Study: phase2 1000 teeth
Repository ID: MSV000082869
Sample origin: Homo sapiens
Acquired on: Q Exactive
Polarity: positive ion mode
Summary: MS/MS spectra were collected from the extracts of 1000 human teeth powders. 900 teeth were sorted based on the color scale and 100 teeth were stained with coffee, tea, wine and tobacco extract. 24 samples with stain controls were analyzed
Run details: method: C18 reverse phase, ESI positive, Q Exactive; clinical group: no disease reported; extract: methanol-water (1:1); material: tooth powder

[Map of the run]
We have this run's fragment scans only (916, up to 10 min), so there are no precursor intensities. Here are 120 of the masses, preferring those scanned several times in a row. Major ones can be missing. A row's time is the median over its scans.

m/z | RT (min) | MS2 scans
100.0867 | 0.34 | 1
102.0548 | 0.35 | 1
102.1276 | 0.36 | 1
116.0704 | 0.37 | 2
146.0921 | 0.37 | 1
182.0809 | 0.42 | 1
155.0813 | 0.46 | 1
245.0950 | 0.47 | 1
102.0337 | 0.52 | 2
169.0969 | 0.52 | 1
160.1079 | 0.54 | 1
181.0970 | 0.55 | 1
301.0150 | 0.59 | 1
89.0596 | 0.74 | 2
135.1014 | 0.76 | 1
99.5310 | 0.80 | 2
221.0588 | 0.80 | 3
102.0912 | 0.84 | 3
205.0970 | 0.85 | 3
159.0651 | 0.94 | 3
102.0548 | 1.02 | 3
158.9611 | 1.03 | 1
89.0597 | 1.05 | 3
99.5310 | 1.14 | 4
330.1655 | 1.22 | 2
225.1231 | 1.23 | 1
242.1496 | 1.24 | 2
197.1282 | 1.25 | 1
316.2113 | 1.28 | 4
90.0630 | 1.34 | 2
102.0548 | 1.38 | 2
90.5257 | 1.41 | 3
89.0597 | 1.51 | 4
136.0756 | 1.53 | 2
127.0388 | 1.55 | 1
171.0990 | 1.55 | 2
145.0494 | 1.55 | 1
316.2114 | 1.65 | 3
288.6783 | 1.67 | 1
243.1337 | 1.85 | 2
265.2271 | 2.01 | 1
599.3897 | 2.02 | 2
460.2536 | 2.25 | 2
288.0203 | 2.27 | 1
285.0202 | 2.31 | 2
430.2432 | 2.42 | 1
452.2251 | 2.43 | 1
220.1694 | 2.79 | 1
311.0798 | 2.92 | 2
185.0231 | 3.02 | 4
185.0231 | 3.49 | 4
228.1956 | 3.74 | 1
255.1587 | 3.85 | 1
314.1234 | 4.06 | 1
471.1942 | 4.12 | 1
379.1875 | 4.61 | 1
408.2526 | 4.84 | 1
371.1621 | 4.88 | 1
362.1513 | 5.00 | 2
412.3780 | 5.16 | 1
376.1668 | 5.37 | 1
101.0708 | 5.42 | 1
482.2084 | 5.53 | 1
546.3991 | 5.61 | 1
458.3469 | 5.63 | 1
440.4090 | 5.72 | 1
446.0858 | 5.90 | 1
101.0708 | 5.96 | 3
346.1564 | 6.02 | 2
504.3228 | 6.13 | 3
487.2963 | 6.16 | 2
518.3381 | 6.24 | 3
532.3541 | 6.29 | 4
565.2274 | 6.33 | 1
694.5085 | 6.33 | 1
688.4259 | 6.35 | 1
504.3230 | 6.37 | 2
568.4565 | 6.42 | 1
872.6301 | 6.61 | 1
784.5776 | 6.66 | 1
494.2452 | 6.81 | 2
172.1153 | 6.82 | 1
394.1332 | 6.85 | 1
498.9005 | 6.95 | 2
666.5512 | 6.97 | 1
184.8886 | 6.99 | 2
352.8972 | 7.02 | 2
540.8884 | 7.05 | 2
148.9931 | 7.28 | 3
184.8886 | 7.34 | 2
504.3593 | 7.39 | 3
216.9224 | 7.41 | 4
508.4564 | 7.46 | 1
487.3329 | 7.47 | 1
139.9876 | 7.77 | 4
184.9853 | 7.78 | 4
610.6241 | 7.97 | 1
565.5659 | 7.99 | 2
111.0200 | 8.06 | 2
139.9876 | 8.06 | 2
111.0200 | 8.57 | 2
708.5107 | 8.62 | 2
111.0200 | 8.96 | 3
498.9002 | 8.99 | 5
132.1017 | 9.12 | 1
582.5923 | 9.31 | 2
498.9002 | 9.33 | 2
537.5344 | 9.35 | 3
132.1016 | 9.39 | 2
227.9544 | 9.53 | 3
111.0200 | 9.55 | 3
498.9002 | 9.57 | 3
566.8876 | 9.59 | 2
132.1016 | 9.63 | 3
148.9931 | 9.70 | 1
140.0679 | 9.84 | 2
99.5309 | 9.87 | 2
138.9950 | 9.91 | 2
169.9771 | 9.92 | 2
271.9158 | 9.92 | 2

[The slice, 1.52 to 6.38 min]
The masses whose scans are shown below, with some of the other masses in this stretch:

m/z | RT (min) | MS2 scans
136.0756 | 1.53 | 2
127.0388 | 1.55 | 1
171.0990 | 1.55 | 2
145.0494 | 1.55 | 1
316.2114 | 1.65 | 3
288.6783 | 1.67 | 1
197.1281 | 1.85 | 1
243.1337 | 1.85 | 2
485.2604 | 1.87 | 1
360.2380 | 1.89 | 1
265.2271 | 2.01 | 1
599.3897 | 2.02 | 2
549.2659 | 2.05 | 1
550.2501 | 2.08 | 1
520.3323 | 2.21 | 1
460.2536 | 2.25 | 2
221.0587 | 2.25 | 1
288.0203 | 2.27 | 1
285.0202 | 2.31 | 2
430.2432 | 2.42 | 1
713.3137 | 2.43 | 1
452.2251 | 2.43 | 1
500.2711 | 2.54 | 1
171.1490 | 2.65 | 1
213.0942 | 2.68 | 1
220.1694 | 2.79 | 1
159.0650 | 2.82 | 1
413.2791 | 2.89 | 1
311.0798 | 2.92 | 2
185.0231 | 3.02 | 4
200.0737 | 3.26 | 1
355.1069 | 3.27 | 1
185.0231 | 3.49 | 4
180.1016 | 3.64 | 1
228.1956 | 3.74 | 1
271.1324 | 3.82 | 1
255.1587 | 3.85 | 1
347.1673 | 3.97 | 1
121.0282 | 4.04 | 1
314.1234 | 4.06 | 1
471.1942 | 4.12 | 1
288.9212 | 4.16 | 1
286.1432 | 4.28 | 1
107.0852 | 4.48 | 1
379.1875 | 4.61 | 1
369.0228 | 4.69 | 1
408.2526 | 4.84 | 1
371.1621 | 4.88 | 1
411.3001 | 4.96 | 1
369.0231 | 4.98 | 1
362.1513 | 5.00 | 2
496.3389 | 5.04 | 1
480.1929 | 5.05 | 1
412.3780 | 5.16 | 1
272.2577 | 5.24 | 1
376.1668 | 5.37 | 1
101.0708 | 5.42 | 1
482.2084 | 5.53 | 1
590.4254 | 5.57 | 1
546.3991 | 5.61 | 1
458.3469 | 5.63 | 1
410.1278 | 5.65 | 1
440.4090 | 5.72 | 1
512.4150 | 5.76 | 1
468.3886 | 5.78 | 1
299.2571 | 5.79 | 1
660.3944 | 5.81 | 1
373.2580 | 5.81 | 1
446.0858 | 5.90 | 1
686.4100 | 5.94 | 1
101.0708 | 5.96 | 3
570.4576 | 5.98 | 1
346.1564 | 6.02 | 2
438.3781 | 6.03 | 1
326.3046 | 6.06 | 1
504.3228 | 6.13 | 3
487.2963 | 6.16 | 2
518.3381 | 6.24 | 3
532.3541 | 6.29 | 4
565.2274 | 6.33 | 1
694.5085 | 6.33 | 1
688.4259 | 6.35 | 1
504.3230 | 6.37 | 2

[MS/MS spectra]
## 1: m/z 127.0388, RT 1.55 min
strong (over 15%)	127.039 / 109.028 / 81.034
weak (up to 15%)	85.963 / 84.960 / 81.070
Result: Assigned ions: 109.028 C6H5O2+, 81.034 C5H5O+. Ion formula C6H7O3+; adduct and structure open.

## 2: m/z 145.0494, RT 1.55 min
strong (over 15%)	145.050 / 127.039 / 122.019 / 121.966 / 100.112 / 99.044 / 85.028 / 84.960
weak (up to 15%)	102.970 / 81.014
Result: Assigned product ions: 127.039 C6H7O3+, 99.044 C5H7O2+, 85.028 C4H5O2+. Ion formula C6H9O4+; adduct and structure open. Some main peaks are unassigned, so the spectrum may be mixed.

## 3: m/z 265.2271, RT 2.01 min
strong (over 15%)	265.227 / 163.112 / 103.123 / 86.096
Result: Fragments: 163.112 C11H15O+, 103.123 C5H15N2+, 86.096 C5H12N+. Ion formula C16H29N2O+; adduct and structure open.

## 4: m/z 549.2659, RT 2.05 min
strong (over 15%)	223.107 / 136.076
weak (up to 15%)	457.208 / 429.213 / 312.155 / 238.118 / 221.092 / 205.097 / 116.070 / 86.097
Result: Fragments: 429.213 C22H29N4O5+, 238.118 C11H16N3O3+, 223.107 C11H15N2O3+, 205.097 C11H13N2O2+, 136.076 C8H10NO+, 86.097 C5H12N+. Likely formula C25H36N6O8 ([M+H]+, ion C25H37N6O8+).

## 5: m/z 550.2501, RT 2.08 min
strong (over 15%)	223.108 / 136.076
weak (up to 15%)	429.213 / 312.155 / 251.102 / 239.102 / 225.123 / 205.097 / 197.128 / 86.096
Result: Assigned ions: 223.108 C11H15N2O3+, 136.076 C8H10NO+. Likely formula C25H35N5O9 ([M+H]+, ion C25H36N5O9+).
Candidates for C25H35N5O9 [M+H]+, with the chance of each:
- CC(C)CC(NC(=O)C1CCC(=O)N1)C(=O)NC(CO)C(=O)NC(Cc1ccc(O)cc1)C(=O)NCC(=O)O (in silico) 0.12
- CCC(C)C(NC(=O)C1CCC(=O)N1)C(=O)NC(CO)C(=O)NC(Cc1ccc(O)cc1)C(=O)NCC(=O)O (in silico) 0.04
- something else 0.84

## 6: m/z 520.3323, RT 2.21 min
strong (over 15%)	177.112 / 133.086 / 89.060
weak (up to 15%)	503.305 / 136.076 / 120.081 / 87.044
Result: Assigned product ions: 133.086 C6H13O3+, 89.060 C4H9O2+. [M+NH4]+, C22H46O12, OCCOCCOCCOCCOCCOCCOCCOCCOCCOCCOCCO, undecaethylene glycol [level 2]

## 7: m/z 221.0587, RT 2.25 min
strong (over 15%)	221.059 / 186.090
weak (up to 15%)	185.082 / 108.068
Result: Likely formula C10H9ClN4 ([M+H]+, ion C10H10ClN4+).
Candidates for C10H9ClN4 [M+H]+, with the chance of each:
- 4-N-(6-chloropyridazin-3-yl)benzene-1,4-diamine, Nc1ccc(Nc2ccc(Cl)nn2)cc1 0.23
- 4-N-(5-chloropyrimidin-2-yl)benzene-1,4-diamine, Nc1ccc(Nc2ncc(Cl)cn2)cc1 0.04
- Nc1ccc(Nc2nccc(Cl)n2)cc1 (in silico) 0.03
- something else 0.70

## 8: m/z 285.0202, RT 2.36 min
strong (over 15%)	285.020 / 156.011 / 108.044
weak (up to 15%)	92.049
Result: Fragment formulas: 156.011 C6H6NO2S+, 108.044 C6H6NO+, 92.049 C6H6N+. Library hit: Sulfachloropyridazine; C10H9ClN4O2S; [M+H]+; Nc1ccc(S(=O)(=O)Nc2ccc(Cl)nn2)cc1.

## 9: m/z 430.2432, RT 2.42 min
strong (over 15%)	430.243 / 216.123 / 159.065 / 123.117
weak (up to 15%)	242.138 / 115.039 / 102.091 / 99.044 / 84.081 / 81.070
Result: Fragments: 216.123 C10H18NO4+, 159.065 C7H11O4+, 123.117 C9H15+. Ion formula C21H36NO8+; adduct and structure open.

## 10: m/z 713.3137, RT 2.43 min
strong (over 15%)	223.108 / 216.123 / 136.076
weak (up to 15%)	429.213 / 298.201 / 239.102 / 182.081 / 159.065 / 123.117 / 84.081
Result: Fragments: 223.108 C11H15N2O3+, 216.123 C10H18NO4+, 159.065 C7H11O4+, 136.076 C8H10NO+, 123.117 C9H15+, 84.081 C5H10N+. Likely formula C34H44N6O11 ([M+H]+, ion C34H45N6O11+).
Candidates for C34H44N6O11 [M+H]+, with the chance of each:
- CC(C)CC(NC(=O)C1CCC(=O)N1)C(=O)NC(CO)C(=O)NC(Cc1ccc(O)cc1)C(=O)NCC(=O)NC(Cc1ccc(O)cc1)C(=O)O (in silico) 0.14
- CCC(C)C(NC(=O)C1CCC(=O)N1)C(=O)NC(CO)C(=O)NC(Cc1ccc(O)cc1)C(=O)NCC(=O)NC(Cc1ccc(O)cc1)C(=O)O (in silico) 0.04
- something else 0.82

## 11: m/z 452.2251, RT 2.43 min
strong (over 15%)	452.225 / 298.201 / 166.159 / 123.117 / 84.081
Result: Assigned product ions: 298.201 C16H28NO4+, 84.081 C5H10N+. [M+Na]+ of C21H35NO8; best candidate, uncertain: COC(=O)CCC(=O)OCCN1C(C)(C)CC(OC(=O)CCC(=O)OC)CC1(C)C.
Candidates for C21H35NO8 [M+Na]+, with the chance of each:
- COC(=O)CCC(=O)OCCN1C(C)(C)CC(OC(=O)CCC(=O)OC)CC1(C)C 0.52
- something else 0.48

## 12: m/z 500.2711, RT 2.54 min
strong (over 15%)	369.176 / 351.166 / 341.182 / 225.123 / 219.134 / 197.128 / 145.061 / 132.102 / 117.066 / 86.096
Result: Fragment formulas: 369.176 C16H25N4O6+, 225.123 C11H17N2O3+, 197.128 C10H17N2O2+, 145.061 C5H9N2O3+, 117.066 C4H9N2O2+, 86.096 C5H12N+. Likely formula C22H37N5O8 ([M+H]+, ion C22H38N5O8+). Likely class: Polypeptides.

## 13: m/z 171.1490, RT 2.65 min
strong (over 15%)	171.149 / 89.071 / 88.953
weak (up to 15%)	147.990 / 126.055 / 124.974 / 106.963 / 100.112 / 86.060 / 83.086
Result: Likely formula C9H18N2O ([M+H]+, ion C9H19N2O+).
Candidates for C9H18N2O [M+H]+, with the chance of each:
- 2-amino-N-cyclohexylpropanamide, CC(N)C(=O)NC1CCCCC1 0.14
- 1-Cyclohexyl-3-ethylurea, CCNC(=O)NC1CCCCC1 0.06
- something else 0.80

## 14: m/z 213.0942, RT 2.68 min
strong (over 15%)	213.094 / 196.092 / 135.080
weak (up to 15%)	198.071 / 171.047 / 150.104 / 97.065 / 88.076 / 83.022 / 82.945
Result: Assigned ions: 171.047 C8H11O2S+, 135.080 C9H11O+. Likely formula C11H16O2S ([M+H]+, ion C11H17O2S+).

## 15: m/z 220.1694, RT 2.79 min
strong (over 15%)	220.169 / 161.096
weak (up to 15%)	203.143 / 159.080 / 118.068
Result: Fragment formulas: 203.143 C14H19O+, 161.096 C11H13O+. Ion formula C14H22NO+; adduct and structure open.

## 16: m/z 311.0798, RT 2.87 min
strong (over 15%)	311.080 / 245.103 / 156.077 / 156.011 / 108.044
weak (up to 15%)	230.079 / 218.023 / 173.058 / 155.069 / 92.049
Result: Peaks explained: 245.103 C12H13N4O2+, 156.077 C6H10N3O2+, 156.011 C6H6NO2S+, 108.044 C6H6NO+. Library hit: Sulfadimethoxine; C12H14N4O4S; [M+H]+; COc1cc(NS(=O)(=O)c2ccc(N)cc2)nc(OC)n1.

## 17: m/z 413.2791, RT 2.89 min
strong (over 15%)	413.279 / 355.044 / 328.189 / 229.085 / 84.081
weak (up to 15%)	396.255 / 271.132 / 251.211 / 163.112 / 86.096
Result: Assigned ions: 328.189 C20H26NO3+, 271.132 C17H19O3+, 229.085 C14H13O3+, 163.112 C11H15O+, 86.096 C5H12N+, 84.081 C5H10N+. Best ion formula, uncertain: C25H37N2O3+.

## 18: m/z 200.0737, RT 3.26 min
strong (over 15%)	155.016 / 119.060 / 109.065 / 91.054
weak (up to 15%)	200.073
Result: Peaks explained: 155.016 C7H7O2S+, 109.065 C7H9O+, 91.054 C7H7+. Ion formula C9H14NO2S+; adduct and structure open.

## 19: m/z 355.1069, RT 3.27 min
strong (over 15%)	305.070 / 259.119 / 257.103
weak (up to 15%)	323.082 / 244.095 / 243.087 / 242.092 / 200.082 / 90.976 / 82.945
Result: Fragments: 323.082 C13H15N4O4S+, 305.070 C13H13N4O3S+, 259.119 C13H15N4O2+, 257.103 C13H13N4O2+, 243.087 C12H11N4O2+, 200.082 C11H10N3O+. Likely formula C14H18N4O5S ([M+H]+, ion C14H19N4O5S+).

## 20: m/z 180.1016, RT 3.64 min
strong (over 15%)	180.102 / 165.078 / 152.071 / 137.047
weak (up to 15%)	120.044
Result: Fragment formulas: 152.071 C8H10NO2+, 120.044 C7H6NO+. Ion formula C10H14NO2+; adduct and structure open. Likely class: Benzene and substituted derivatives.

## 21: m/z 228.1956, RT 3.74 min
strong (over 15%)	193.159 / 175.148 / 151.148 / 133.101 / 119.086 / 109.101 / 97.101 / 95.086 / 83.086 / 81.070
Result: Fragments: 175.148 C13H19+, 95.086 C7H11+. Ion formula C13H26NO2+; adduct and structure open.

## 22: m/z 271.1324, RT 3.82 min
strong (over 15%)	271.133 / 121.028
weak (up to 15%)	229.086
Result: Fragment formulas: 229.086 C14H13O3+, 121.028 C7H5O2+. Ion formula C17H19O3+; adduct and structure open. Likely class: Benzene and substituted derivatives.

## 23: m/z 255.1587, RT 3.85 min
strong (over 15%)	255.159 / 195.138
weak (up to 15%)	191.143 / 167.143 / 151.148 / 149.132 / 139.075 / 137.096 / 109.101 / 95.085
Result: Peaks explained: 195.138 C12H19O2+, 167.143 C11H19O+, 151.148 C11H19+, 149.132 C11H17+, 139.075 C8H11O2+, 109.101 C8H13+. Ion formula C14H23O4+; adduct and structure open.

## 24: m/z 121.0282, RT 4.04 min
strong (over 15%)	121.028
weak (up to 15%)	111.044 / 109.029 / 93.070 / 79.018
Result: Best ion formula, uncertain: C7H5O2+.

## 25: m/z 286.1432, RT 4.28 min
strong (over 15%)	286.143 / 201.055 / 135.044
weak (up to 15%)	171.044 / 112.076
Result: Losses: C5H11N (piperidine) to 201.055. C17H19NO3, seen as [M+H]+. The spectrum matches Piperine, O=C(C=CC=Cc1ccc2c(c1)OCO2)N1CCCCC1 (MSI level 2).

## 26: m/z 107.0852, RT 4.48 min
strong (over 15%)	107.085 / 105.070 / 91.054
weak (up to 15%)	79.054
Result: Assigned product ions: 91.054 C7H7+, 79.054 C6H7+. Ion formula C8H11+; adduct and structure open.
Candidates for C8H12O [M+H-H2O]+, with the chance of each:
- 2,5-dimethylcyclohexa-2,4-dien-1-ol, CC1=CC=C(C)C(O)C1 0.07
- 1,5-dimethylcyclohexa-2,4-dien-1-ol, CC1=CC=CC(C)(O)C1 0.06
- 1,4-dimethylcyclohexa-2,4-dien-1-ol, CC1=CCC(C)(O)C=C1 0.05
- something else 0.82

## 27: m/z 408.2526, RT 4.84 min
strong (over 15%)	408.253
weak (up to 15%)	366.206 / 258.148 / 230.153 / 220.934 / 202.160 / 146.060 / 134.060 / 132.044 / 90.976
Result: Assigned ions: 366.206 C23H28NO3+, 258.148 C16H20NO2+, 230.153 C15H20NO+, 146.060 C9H8NO+, 134.060 C8H8NO+, 132.044 C8H6NO+. Likely formula C26H33NO3 ([M+H]+, ion C26H34NO3+).

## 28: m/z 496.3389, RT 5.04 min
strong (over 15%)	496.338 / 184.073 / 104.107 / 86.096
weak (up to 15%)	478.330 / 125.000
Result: Assigned product ions: 478.330 C24H49NO6P+, 184.073 C5H15NO4P+, 104.107 C5H14NO+, 86.096 C5H12N+. Level 3: LPC 16:0 | C24H50NO7P | [M+H]+.

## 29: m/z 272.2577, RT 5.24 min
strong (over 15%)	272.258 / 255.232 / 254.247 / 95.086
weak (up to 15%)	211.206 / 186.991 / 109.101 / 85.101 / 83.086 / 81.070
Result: The precursor loses H3N (ammonia) to 255.232, H2O (water) to 254.247. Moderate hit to Myristoyl Ethanolamide, CCCCCCCCCCCCCC(=O)NCCO; C16H33NO2 as [M+H]+. The formula is firmer than the structure. In shorthand, NAE 14:0. Chain isomers are possible.

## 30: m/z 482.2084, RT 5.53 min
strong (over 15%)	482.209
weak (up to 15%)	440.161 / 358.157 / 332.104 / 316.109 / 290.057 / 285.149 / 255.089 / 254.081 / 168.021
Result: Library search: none. Tentative formulas, best first: C27H33NO5P+ 0.30.

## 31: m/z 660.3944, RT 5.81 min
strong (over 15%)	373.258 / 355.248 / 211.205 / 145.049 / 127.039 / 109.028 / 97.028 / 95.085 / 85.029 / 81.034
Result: Best ion formula, uncertain: C33H58NO12+.

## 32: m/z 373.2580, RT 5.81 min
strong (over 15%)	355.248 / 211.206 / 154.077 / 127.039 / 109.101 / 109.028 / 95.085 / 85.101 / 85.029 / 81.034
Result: Assigned ions: 355.248 C20H35O5+, 127.039 C6H7O3+, 109.028 C6H5O2+, 81.034 C5H5O+. Ion formula C20H37O6+; adduct and structure open.

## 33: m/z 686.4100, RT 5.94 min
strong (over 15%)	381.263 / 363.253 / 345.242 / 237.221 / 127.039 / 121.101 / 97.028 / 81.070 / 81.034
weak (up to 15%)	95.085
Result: Peaks explained: 381.263 C22H37O5+, 363.253 C22H35O4+, 345.242 C22H33O3+, 237.221 C16H29O+, 121.101 C9H13+, 97.028 C5H5O2+. Best ion formula, uncertain: C35H60NO12+.

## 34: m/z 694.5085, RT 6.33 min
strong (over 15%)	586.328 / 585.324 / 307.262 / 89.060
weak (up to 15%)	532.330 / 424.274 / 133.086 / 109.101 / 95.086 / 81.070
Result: Likely formula C36H68O11 ([M+NH4]+, ion C36H72NO11+).
Candidates for C36H68O11 [M+NH4]+, with the chance of each:
- CCCCCC=CCC=CCCCCCCCC(=O)OCCOCCOCCOCCOCCOCCOCCOCCOCCO (in silico) 0.22
- something else 0.78

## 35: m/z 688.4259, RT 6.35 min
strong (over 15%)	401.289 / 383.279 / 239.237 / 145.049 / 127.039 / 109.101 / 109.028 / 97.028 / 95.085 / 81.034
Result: Fragments: 401.289 C22H41O6+, 383.279 C22H39O5+, 239.237 C16H31O+, 127.039 C6H7O3+, 109.028 C6H5O2+, 97.028 C5H5O2+. Ion formula C35H62NO12+; adduct and structure open.

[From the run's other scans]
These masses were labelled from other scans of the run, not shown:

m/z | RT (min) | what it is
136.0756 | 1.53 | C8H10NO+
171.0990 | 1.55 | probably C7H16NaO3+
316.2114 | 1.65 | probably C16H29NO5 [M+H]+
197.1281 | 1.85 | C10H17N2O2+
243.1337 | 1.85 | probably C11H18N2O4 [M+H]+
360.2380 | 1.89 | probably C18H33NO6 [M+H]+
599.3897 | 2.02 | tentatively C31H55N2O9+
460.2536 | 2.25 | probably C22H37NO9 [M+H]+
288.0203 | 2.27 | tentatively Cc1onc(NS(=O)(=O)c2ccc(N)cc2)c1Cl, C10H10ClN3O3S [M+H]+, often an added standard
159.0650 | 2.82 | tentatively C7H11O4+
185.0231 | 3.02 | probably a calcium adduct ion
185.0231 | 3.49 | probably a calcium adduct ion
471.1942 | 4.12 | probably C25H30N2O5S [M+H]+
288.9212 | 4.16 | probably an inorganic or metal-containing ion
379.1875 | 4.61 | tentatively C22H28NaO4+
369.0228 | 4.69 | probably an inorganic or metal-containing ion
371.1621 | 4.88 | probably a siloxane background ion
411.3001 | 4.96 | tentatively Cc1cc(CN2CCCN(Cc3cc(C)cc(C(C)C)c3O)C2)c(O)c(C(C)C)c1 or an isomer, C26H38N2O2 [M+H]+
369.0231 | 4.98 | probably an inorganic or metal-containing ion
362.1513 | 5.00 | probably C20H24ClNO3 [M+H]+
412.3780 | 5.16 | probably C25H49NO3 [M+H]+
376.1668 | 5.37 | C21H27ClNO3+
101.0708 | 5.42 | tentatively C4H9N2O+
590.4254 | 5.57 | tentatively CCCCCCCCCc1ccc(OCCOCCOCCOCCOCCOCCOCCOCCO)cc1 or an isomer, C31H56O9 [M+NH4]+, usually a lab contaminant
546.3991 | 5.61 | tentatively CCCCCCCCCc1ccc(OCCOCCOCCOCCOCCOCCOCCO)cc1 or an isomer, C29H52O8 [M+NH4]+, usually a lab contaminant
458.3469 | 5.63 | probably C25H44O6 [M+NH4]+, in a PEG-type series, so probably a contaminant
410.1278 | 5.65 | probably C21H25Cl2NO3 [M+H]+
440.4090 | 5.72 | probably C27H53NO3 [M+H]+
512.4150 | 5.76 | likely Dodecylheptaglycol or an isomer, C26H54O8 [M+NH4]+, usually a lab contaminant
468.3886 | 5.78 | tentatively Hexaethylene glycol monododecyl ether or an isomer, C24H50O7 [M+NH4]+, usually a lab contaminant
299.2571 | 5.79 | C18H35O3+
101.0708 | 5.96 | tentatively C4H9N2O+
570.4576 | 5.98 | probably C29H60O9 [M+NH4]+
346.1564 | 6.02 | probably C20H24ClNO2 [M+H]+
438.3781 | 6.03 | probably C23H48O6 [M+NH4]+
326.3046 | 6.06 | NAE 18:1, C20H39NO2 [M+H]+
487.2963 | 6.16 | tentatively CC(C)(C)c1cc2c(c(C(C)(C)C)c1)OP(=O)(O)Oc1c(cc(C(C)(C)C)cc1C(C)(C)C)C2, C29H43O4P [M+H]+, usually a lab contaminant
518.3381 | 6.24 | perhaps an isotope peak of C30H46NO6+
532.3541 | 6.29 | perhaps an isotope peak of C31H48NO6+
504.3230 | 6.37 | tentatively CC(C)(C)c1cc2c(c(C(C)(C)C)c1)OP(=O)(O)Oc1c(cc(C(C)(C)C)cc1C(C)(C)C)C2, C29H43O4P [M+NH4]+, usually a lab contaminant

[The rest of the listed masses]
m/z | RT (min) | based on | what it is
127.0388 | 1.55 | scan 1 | C6H7O3+
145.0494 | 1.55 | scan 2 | probably C6H9O4+ (the spectrum may be mixed)
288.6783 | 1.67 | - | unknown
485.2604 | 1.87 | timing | probably [2M+H]+ of the molecule that gives 243.1337 (C11H18N2O4)
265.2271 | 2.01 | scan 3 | C16H29N2O+
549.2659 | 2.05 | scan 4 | probably C25H36N6O8 [M+H]+
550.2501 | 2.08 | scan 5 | probably C25H35N5O9 [M+H]+
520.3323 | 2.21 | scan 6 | putatively undecaethylene glycol, C22H46O12 [M+NH4]+, usually a lab contaminant
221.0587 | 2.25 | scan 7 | probably C10H9ClN4 [M+H]+
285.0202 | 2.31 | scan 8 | putatively Sulfachloropyridazine, C10H9ClN4O2S [M+H]+, often an added standard
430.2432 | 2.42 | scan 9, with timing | probably [M+H]+ of the molecule that gives 452.2251 (C21H35NO8), usually a lab contaminant
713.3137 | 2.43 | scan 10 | probably C34H44N6O11 [M+H]+
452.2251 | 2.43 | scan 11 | tentatively COC(=O)CCC(=O)OCCN1C(C)(C)CC(OC(=O)CCC(=O)OC)CC1(C)C, C21H35NO8 [M+Na]+, usually a lab contaminant
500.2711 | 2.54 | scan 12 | probably C22H37N5O8 [M+H]+
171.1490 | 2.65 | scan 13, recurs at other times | probably C9H18N2O [M+H]+ (perhaps background, or a peak's tail)
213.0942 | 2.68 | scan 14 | probably C11H16O2S [M+H]+
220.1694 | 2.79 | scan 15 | C14H22NO+
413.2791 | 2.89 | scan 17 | tentatively C25H37N2O3+
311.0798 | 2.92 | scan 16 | putatively Sulfadimethoxine, C12H14N4O4S [M+H]+, often an added standard
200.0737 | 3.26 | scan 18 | C9H14NO2S+
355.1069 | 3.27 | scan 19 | probably C14H18N4O5S [M+H]+
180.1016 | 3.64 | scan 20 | C10H14NO2+
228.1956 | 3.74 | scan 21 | C13H26NO2+
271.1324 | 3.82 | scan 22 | C17H19O3+
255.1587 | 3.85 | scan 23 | C14H23O4+
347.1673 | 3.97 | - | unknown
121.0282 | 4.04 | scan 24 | tentatively C7H5O2+
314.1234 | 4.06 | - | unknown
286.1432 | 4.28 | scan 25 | putatively Piperine, C17H19NO3 [M+H]+
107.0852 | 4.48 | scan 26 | C8H11+
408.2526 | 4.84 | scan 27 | probably C26H33NO3 [M+H]+
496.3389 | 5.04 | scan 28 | LPC 16:0, C24H50NO7P [M+H]+
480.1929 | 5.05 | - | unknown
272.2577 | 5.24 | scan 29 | tentatively Myristoyl Ethanolamide or an isomer, C16H33NO2 [M+H]+
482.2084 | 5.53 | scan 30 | unknown
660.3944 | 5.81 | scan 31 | tentatively C33H58NO12+
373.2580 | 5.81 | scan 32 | C20H37O6+
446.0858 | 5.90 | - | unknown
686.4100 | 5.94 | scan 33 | tentatively C35H60NO12+
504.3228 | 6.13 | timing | probably [M+NH4]+ of the molecule that gives 487.2963 (C29H43O4P), usually a lab contaminant
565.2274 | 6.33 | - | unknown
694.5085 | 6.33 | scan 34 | probably C36H68O11 [M+NH4]+
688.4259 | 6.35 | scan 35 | C35H62NO12+

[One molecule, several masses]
- At 1.85 min, 2 masses probably come from one molecule, C11H18N2O4: 243.1337 [M+H]+ and 485.2604 [2M+H]+.
- At 2.43 min, 2 masses probably come from one molecule, tentatively COC(=O)CCC(=O)OCCN1C(C)(C)CC(OC(=O)CCC(=O)OC)CC1(C)C (C21H35NO8), usually a lab contaminant: 452.2251 [M+Na]+ and 430.2432 [M+H]+.
- At 6.16 min, 2 masses probably come from one molecule, tentatively CC(C)(C)c1cc2c(c(C(C)(C)C)c1)OP(=O)(O)Oc1c(cc(C(C)(C)C)cc1C(C)(C)C)C2 (C29H43O4P), usually a lab contaminant: 487.2963 [M+H]+ and 504.3228 [M+NH4]+.